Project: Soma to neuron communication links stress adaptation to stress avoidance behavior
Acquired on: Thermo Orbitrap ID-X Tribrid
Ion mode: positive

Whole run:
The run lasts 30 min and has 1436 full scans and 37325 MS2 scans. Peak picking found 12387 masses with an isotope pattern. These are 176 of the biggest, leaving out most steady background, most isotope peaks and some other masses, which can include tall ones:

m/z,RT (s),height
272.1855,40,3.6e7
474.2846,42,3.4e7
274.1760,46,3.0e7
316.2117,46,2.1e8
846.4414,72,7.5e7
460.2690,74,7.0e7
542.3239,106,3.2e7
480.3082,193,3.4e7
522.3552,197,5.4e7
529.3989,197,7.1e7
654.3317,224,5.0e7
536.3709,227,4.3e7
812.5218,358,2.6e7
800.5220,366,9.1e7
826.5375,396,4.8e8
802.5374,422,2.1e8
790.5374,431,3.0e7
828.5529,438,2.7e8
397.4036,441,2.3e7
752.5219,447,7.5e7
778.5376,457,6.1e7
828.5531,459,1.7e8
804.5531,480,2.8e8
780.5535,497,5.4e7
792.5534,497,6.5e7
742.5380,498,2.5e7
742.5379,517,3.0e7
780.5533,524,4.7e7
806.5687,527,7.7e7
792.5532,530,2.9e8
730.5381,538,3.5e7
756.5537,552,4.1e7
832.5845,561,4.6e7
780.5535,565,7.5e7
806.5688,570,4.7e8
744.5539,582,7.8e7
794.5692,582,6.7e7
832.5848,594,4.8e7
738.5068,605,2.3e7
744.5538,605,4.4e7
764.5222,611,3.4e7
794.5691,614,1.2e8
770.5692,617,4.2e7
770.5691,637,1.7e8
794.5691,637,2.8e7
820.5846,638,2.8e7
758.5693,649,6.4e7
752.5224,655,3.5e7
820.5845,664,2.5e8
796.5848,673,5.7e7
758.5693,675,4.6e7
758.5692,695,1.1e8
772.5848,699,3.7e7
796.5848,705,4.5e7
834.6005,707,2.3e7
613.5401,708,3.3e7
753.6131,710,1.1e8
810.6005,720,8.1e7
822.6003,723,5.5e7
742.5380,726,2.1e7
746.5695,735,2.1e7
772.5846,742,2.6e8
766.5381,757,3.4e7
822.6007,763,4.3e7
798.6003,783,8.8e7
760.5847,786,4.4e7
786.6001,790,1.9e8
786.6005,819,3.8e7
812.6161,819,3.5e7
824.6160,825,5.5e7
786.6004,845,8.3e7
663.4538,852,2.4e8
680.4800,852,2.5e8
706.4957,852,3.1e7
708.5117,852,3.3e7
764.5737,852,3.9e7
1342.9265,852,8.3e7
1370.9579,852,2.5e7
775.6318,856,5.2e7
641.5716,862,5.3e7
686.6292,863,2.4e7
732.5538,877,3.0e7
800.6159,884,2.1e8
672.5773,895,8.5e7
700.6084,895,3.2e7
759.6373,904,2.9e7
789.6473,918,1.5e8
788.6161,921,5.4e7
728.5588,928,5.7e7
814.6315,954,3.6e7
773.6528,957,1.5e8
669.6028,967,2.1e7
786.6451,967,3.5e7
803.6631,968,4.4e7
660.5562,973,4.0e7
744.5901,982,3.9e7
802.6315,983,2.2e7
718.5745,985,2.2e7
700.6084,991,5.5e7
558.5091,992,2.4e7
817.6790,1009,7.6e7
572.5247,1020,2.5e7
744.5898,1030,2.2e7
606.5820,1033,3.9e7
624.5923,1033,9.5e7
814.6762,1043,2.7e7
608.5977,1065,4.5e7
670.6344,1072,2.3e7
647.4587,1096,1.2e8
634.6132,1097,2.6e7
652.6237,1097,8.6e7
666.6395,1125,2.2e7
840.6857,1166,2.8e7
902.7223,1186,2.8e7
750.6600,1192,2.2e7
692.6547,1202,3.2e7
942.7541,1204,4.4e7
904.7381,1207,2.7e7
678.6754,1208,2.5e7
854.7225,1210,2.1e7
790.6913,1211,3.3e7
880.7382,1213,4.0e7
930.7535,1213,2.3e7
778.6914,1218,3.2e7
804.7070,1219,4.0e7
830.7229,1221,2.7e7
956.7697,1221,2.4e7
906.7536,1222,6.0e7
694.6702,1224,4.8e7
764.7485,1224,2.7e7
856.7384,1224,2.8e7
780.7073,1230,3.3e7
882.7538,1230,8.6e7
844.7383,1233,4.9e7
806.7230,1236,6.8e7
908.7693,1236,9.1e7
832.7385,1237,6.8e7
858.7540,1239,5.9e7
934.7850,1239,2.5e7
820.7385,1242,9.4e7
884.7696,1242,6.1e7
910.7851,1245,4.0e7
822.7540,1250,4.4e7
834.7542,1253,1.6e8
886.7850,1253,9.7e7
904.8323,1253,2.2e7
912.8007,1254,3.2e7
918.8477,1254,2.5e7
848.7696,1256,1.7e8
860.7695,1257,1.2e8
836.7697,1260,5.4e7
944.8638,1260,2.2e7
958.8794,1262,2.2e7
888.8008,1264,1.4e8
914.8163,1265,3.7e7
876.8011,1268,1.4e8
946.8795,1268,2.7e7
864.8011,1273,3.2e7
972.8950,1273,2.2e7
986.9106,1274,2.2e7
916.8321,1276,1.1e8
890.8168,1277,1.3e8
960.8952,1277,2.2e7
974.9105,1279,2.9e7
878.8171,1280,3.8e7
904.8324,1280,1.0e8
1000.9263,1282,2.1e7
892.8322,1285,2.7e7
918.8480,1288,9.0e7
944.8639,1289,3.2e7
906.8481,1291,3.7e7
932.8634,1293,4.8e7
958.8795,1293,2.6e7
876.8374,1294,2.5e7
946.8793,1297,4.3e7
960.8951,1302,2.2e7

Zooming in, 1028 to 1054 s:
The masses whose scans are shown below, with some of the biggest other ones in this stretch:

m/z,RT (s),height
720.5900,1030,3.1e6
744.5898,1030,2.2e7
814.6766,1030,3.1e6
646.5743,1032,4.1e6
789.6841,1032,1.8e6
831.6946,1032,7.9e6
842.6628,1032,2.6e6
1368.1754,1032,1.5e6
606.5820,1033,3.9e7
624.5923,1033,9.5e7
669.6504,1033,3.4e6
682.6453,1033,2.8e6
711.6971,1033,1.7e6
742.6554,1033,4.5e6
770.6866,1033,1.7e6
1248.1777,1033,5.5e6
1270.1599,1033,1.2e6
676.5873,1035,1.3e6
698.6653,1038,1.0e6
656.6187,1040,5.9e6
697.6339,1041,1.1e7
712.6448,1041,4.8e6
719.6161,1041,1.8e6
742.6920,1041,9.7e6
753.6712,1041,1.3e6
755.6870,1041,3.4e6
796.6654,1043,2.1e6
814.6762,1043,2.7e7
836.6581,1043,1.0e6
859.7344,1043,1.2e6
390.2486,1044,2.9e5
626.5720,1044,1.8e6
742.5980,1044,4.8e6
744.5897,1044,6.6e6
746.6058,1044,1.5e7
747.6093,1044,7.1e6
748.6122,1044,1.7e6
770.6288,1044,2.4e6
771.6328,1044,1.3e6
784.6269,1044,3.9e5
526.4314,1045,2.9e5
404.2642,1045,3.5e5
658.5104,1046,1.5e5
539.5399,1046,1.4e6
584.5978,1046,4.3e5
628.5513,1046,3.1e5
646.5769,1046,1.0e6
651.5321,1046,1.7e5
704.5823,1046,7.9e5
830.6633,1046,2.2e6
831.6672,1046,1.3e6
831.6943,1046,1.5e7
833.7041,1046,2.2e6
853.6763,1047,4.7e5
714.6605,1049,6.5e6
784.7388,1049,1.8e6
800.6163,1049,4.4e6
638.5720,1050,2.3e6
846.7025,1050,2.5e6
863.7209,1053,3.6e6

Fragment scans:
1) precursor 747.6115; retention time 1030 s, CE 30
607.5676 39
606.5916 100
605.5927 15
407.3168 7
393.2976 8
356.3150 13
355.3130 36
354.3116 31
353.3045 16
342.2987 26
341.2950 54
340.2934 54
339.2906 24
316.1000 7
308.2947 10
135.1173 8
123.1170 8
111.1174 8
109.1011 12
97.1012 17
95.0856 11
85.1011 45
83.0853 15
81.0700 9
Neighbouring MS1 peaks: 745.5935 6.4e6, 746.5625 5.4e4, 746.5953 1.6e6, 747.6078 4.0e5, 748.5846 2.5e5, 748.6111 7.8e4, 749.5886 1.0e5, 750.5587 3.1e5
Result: Precursor loses C2H8NO4P to 606.5916. By mass alone: 123.1170 C9H15+, 109.1011 C8H13+, 97.1012 C7H13+, 95.0856 C7H11+, 85.1011 C6H13+, 83.0853 C6H11+, 81.0700 C6H9+. No confident formula. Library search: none.

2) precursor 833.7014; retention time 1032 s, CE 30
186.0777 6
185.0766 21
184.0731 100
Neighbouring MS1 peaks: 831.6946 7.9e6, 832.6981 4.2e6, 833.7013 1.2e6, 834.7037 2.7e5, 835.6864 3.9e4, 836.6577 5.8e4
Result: Tentatively the lipid SM 42:1;O3 (C47H95N2O7P, [M+H]+). The selected precursor is its M+2 isotope peak.

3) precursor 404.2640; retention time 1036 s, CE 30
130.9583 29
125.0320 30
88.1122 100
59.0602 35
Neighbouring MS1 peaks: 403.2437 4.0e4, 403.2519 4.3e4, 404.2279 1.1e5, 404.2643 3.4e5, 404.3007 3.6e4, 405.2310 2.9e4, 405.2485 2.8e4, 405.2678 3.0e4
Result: Tentative composition C20H38NO7+. This scan alone may not settle the call.
Assigned peaks: 88.1122: C5H14N+

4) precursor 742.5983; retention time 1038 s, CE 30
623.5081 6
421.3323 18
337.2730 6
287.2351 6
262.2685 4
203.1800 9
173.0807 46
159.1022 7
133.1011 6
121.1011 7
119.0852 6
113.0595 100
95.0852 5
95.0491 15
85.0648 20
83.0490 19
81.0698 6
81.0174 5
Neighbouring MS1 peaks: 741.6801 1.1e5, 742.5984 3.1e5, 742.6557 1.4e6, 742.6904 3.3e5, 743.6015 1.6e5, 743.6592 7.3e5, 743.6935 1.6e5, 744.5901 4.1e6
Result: Tentative composition C46H80NO6+. The spectrum may be mixed.
Assigned peaks: 421.3323: C29H43NO+• | 337.2730: C21H37O3+ | 203.1800: C15H23+ | 173.0807: C8H13O4+ | 159.1022: C8H15O3+ | 133.1011: C10H13+ | 121.1011: C9H13+ | 119.0852: C9H11+ | 113.0595: C6H9O2+ | 95.0852: C7H11+ | 95.0491: C6H7O+ | 85.0648: C5H9O+ | 83.0490: C5H7O+ | 81.0698: C6H9+

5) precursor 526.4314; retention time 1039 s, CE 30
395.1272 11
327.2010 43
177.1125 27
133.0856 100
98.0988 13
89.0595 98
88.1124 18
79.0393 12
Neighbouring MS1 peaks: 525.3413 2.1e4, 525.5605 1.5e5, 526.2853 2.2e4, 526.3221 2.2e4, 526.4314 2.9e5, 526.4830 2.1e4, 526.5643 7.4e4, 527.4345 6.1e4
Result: Ion C27H60NO8+, likely [M+NH4]+ of C27H56O8; structure open. Likely class: Organooxygen compounds.
Ranked candidates for C27H56O8 [M+NH4]+: CCCCCCCCCCCCCOCCOCCOCCOCCOCCOCCOCCO, p=19% | CCCCCCCCCCCC(C)OCCOCCOCCOCCOCCOCCOCCO (in silico), p=10% | something else, p=71%
Assigned peaks: 327.2010: C14H31O8+ | 79.0393: C2H7O3+

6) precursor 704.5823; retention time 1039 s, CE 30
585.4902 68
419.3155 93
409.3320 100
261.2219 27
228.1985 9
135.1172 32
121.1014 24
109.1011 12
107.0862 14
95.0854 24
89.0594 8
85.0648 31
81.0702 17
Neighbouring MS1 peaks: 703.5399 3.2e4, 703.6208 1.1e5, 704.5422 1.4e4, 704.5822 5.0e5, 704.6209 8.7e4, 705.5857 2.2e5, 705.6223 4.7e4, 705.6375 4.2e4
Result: The ion is C43H78NO6+. Likely class: Glycerolipids.
Assigned peaks: 585.4902: C41H63NO+• | 419.3155: C26H43O4+ | 135.1172: C10H15+ | 121.1014: C9H13+ | 109.1011: C8H13+ | 107.0862: C8H11+ | 95.0854: C7H11+ | 85.0648: C5H9O+ | 81.0702: C6H9+

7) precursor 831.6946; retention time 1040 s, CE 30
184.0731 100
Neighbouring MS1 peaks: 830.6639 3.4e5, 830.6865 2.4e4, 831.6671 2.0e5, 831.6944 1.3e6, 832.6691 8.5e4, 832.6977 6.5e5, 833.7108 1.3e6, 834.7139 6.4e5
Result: Ion C47H96N2O7P+, likely [M+H]+ of C47H95N2O7P; structure open.
Assigned peaks: 184.0731: C5H15NO4P+

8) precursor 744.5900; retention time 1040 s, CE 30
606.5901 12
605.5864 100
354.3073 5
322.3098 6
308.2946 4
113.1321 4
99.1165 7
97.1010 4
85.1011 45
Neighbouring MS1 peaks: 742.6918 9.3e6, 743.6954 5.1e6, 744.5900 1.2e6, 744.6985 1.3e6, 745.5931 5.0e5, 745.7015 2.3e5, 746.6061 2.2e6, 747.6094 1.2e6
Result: Tentative composition C42H83NO7P+. Likely class: Glycerophospholipids. The spectrum may be mixed.
Assigned peaks: 605.5864: C40H77O3+ | 322.3098: C21H40NO+ | 308.2946: C20H38NO+ | 113.1321: C8H17+ | 99.1165: C7H15+ | 97.1010: C7H13+ | 85.1011: C6H13+

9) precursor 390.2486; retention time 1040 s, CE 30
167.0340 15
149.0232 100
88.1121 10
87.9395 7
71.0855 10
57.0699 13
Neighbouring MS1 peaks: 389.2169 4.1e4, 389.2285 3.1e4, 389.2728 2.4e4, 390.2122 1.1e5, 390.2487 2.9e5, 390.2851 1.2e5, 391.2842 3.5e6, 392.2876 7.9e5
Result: By mass alone: 88.1121 C5H14N+, 71.0855 C5H11+, 57.0699 C4H9+. No confident formula. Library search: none.

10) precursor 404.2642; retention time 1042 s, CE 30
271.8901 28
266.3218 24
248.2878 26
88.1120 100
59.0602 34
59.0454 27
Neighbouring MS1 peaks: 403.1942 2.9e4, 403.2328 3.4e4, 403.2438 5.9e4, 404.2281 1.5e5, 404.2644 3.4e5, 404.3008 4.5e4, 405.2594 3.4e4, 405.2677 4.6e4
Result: Tentative composition C20H38NO7+. Another ion of the same compound would help confirm this. Much of the strong signal is not assigned to this ion.

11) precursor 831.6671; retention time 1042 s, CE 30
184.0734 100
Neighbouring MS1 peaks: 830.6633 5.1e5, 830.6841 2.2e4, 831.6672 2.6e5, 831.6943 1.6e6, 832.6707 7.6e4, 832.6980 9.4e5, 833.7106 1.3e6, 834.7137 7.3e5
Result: [M+H]+ of PC 39:1, C47H92NO8P. The selected precursor is its M+1 isotope peak. The spectrum may be mixed.

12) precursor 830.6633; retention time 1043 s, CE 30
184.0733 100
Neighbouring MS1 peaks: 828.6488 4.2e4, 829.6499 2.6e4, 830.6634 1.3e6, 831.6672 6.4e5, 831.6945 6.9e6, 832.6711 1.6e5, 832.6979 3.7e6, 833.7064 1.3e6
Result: [M+H]+ of PC 39:1, C47H92NO8P.
Assigned peaks: 184.0733: C5H15NO4P+

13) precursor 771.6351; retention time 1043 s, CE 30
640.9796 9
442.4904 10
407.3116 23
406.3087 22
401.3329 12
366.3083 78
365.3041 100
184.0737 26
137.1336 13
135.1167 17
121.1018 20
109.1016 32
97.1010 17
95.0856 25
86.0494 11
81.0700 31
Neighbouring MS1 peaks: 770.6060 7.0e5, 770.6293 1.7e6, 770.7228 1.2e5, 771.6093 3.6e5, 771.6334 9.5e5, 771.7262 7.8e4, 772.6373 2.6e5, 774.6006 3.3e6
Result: By mass alone: 135.1167 C10H15+, 97.1010 C7H13+, 95.0856 C7H11+, 81.0700 C6H9+. No confident formula. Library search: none.

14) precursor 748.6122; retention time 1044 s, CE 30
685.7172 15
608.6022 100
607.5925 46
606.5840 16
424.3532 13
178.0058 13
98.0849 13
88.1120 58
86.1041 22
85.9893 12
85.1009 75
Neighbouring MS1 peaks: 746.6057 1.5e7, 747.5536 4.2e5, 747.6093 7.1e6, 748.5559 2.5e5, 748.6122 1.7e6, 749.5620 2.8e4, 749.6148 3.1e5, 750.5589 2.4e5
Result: Tentatively the lipid PE O-37:1 (C42H84NO7P, [M+H]+). The selected precursor is its M+2 isotope peak.

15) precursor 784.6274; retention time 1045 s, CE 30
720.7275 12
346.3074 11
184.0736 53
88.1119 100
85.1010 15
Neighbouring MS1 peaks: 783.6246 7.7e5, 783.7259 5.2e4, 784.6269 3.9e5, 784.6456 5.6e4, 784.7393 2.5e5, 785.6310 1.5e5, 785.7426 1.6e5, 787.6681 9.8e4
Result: By mass alone: 88.1119 C5H14N+, 85.1010 C6H13+. No confident formula. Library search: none.

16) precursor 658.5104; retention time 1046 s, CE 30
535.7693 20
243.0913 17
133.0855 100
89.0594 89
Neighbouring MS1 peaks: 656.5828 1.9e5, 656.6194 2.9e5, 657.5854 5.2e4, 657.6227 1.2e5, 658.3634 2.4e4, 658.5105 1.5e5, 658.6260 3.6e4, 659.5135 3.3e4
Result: Ion C33H72NO11+, likely [M+NH4]+ of C33H68O11; structure open.
Ranked candidates for C33H68O11 [M+NH4]+: C13-Alcohol-10-ethoxylate, CCCCCCCCCCCCCOCCOCCOCCOCCOCCOCCOCCOCCOCCOCCO, p=26% | something else, p=74%
Assigned peaks: 133.0855: C6H13O3+ | 89.0594: C4H9O2+

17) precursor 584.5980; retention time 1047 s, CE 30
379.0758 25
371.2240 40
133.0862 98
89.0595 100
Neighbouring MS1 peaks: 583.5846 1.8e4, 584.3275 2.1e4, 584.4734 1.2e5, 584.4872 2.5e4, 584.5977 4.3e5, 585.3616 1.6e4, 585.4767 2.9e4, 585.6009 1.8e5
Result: Tentative composition C37H78NO3+. This scan alone may not settle the call.

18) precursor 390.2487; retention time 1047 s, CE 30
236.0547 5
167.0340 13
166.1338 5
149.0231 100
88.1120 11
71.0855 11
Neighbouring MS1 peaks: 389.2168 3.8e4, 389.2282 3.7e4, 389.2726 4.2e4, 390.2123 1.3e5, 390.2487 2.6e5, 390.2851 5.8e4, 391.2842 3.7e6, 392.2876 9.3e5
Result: By mass alone: 88.1120 C5H14N+, 71.0855 C5H11+. No confident formula. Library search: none.

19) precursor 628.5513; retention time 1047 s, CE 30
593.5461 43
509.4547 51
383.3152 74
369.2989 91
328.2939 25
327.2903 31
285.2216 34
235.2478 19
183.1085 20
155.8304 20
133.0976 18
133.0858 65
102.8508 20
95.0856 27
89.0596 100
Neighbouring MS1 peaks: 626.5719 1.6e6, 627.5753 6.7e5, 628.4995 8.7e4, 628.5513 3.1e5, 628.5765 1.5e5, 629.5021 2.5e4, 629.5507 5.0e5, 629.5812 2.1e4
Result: By mass alone: 133.0858 C6H13O3+, 95.0856 C7H11+, 89.0596 C4H9O2+. No confident formula. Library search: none.

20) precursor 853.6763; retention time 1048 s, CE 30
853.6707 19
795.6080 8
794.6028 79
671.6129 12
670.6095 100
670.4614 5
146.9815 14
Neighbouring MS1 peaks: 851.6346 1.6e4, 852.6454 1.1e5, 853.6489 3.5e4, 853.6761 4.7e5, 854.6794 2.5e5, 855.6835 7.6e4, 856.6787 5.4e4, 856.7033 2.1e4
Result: Comes out with scan 7, and together they fit one molecule, C47H95N2O7P, as [M+H]+ there and [M+Na]+ here. [M+Na]+ of SM 42:1;O3, C47H95N2O7P.
Assigned peaks: 853.6707: precursor | 794.6028: C44H86NNaO7P+ | 670.6095: C42H81NNaO3+ | 146.9815: C2H5NaO4P+

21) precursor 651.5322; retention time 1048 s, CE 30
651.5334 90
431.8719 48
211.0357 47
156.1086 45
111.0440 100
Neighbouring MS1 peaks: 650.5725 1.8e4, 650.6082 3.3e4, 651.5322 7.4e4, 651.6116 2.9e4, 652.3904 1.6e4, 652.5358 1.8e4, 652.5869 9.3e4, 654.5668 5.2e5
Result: Tentative composition C41H72NaO4+.
Assigned peaks: 651.5334: precursor | 111.0440: C6H7O2+

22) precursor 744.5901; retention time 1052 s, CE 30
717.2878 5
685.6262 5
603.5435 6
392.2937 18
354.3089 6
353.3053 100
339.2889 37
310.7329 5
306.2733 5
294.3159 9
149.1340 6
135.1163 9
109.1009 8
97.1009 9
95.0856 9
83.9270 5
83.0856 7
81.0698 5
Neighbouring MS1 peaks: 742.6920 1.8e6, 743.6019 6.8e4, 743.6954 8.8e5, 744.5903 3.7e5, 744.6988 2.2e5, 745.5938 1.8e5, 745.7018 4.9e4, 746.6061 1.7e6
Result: The ion is C42H83NO7P+. Likely class: Glycerophospholipids.
Assigned peaks: 392.2937: C27H38NO+ | 353.3053: C22H41O3+ | 339.2889: C21H39O3+ | 294.3159: C20H40N+ | 135.1163: C10H15+ | 109.1009: C8H13+ | 97.1009: C7H13+ | 95.0856: C7H11+ | 83.0856: C6H11+ | 81.0698: C6H9+

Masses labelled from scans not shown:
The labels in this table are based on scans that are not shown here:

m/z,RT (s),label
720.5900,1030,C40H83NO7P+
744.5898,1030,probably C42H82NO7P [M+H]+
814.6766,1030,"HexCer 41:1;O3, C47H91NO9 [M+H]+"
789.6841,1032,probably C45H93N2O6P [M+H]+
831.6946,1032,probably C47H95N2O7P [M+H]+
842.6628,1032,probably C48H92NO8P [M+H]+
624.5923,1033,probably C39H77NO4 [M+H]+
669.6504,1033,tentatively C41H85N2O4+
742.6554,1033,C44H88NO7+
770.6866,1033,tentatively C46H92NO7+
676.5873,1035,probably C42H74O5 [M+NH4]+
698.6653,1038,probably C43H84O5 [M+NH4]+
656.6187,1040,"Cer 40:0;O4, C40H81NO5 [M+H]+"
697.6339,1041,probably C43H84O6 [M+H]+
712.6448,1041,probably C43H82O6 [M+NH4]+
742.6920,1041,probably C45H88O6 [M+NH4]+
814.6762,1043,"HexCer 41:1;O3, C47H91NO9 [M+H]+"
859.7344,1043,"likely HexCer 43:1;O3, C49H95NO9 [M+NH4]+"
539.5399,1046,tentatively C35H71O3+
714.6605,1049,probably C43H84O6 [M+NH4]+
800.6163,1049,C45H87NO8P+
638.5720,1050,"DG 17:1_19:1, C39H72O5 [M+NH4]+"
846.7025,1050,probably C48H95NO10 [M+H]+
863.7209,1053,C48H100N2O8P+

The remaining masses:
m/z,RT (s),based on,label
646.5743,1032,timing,probably [M+Na]+ of the molecule that gives 624.5923 (C39H77NO4)
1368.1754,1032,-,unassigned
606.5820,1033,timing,probably [M+H-H2O]+ of the molecule that gives 624.5923 (C39H77NO4)
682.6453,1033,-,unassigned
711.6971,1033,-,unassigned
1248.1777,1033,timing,probably [2M+H]+ of the molecule that gives 624.5923 (C39H77NO4)
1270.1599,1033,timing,probably [2M+Na]+ of the molecule that gives 624.5923 (C39H77NO4)
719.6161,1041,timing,probably [M+Na]+ of the molecule that gives 697.6339 (C43H84O6)
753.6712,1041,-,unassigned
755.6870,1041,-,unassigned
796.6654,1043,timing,probably [M+H-H2O]+ of the molecule that gives 814.6762 (HexCer 41:1;O3)
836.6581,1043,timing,probably [M+Na]+ of the molecule that gives 814.6762 (HexCer 41:1;O3)
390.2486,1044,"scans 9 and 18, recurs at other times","unassigned (perhaps background, or a peak's tail)"
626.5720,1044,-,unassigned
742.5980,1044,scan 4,tentatively C46H80NO6+ (the spectrum may be mixed)
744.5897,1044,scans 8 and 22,tentatively C42H83NO7P+ (the spectrum may be mixed)
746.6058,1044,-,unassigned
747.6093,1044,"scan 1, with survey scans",probably an isotope peak of 746.6058
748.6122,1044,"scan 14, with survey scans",probably an isotope peak of 746.6058
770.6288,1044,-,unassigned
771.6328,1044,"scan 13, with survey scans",probably an isotope peak of 770.6288
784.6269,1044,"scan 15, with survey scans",probably an isotope peak of 783.6246
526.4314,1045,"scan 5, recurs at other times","probably C27H56O8 [M+NH4]+ (perhaps background, or a peak's tail)"
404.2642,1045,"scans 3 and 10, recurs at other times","tentatively C20H38NO7+ (perhaps background, or a peak's tail)"
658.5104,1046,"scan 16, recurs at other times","probably C33H68O11 [M+NH4]+ (perhaps background, or a peak's tail)"
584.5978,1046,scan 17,tentatively C37H78NO3+
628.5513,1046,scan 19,unassigned
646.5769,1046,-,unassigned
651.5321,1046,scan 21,tentatively C41H72NaO4+
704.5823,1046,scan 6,C43H78NO6+
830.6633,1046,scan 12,"PC 39:1, C47H92NO8P [M+H]+"
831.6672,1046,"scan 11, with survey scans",probably an isotope peak of 830.6633
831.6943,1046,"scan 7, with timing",probably [M+H]+ of the molecule that gives 853.6763 (SM 42:1;O3)
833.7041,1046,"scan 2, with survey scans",probably an isotope peak of 831.6943
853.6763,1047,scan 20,"SM 42:1;O3, C47H95N2O7P [M+Na]+"
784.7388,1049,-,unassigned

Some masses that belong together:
- At 1033 s, 5 masses probably come from one molecule, C39H77NO4: 624.5923 [M+H]+, 646.5743 [M+Na]+, 606.5820 [M+H-H2O]+, 1248.1777 [2M+H]+ and 1270.1599 [2M+Na]+.
- At 1041 s, 2 masses probably come from one molecule, C43H84O6: 697.6339 [M+H]+ and 719.6161 [M+Na]+.
- At 1043 s, 3 masses probably come from one molecule, HexCer 41:1;O3 (C47H91NO9): 814.6762 [M+H]+, 836.6581 [M+Na]+ and 796.6654 [M+H-H2O]+.
- At 1047 s, 2 masses probably come from one molecule, SM 42:1;O3 (C47H95N2O7P): 853.6763 [M+Na]+ and 831.6943 [M+H]+.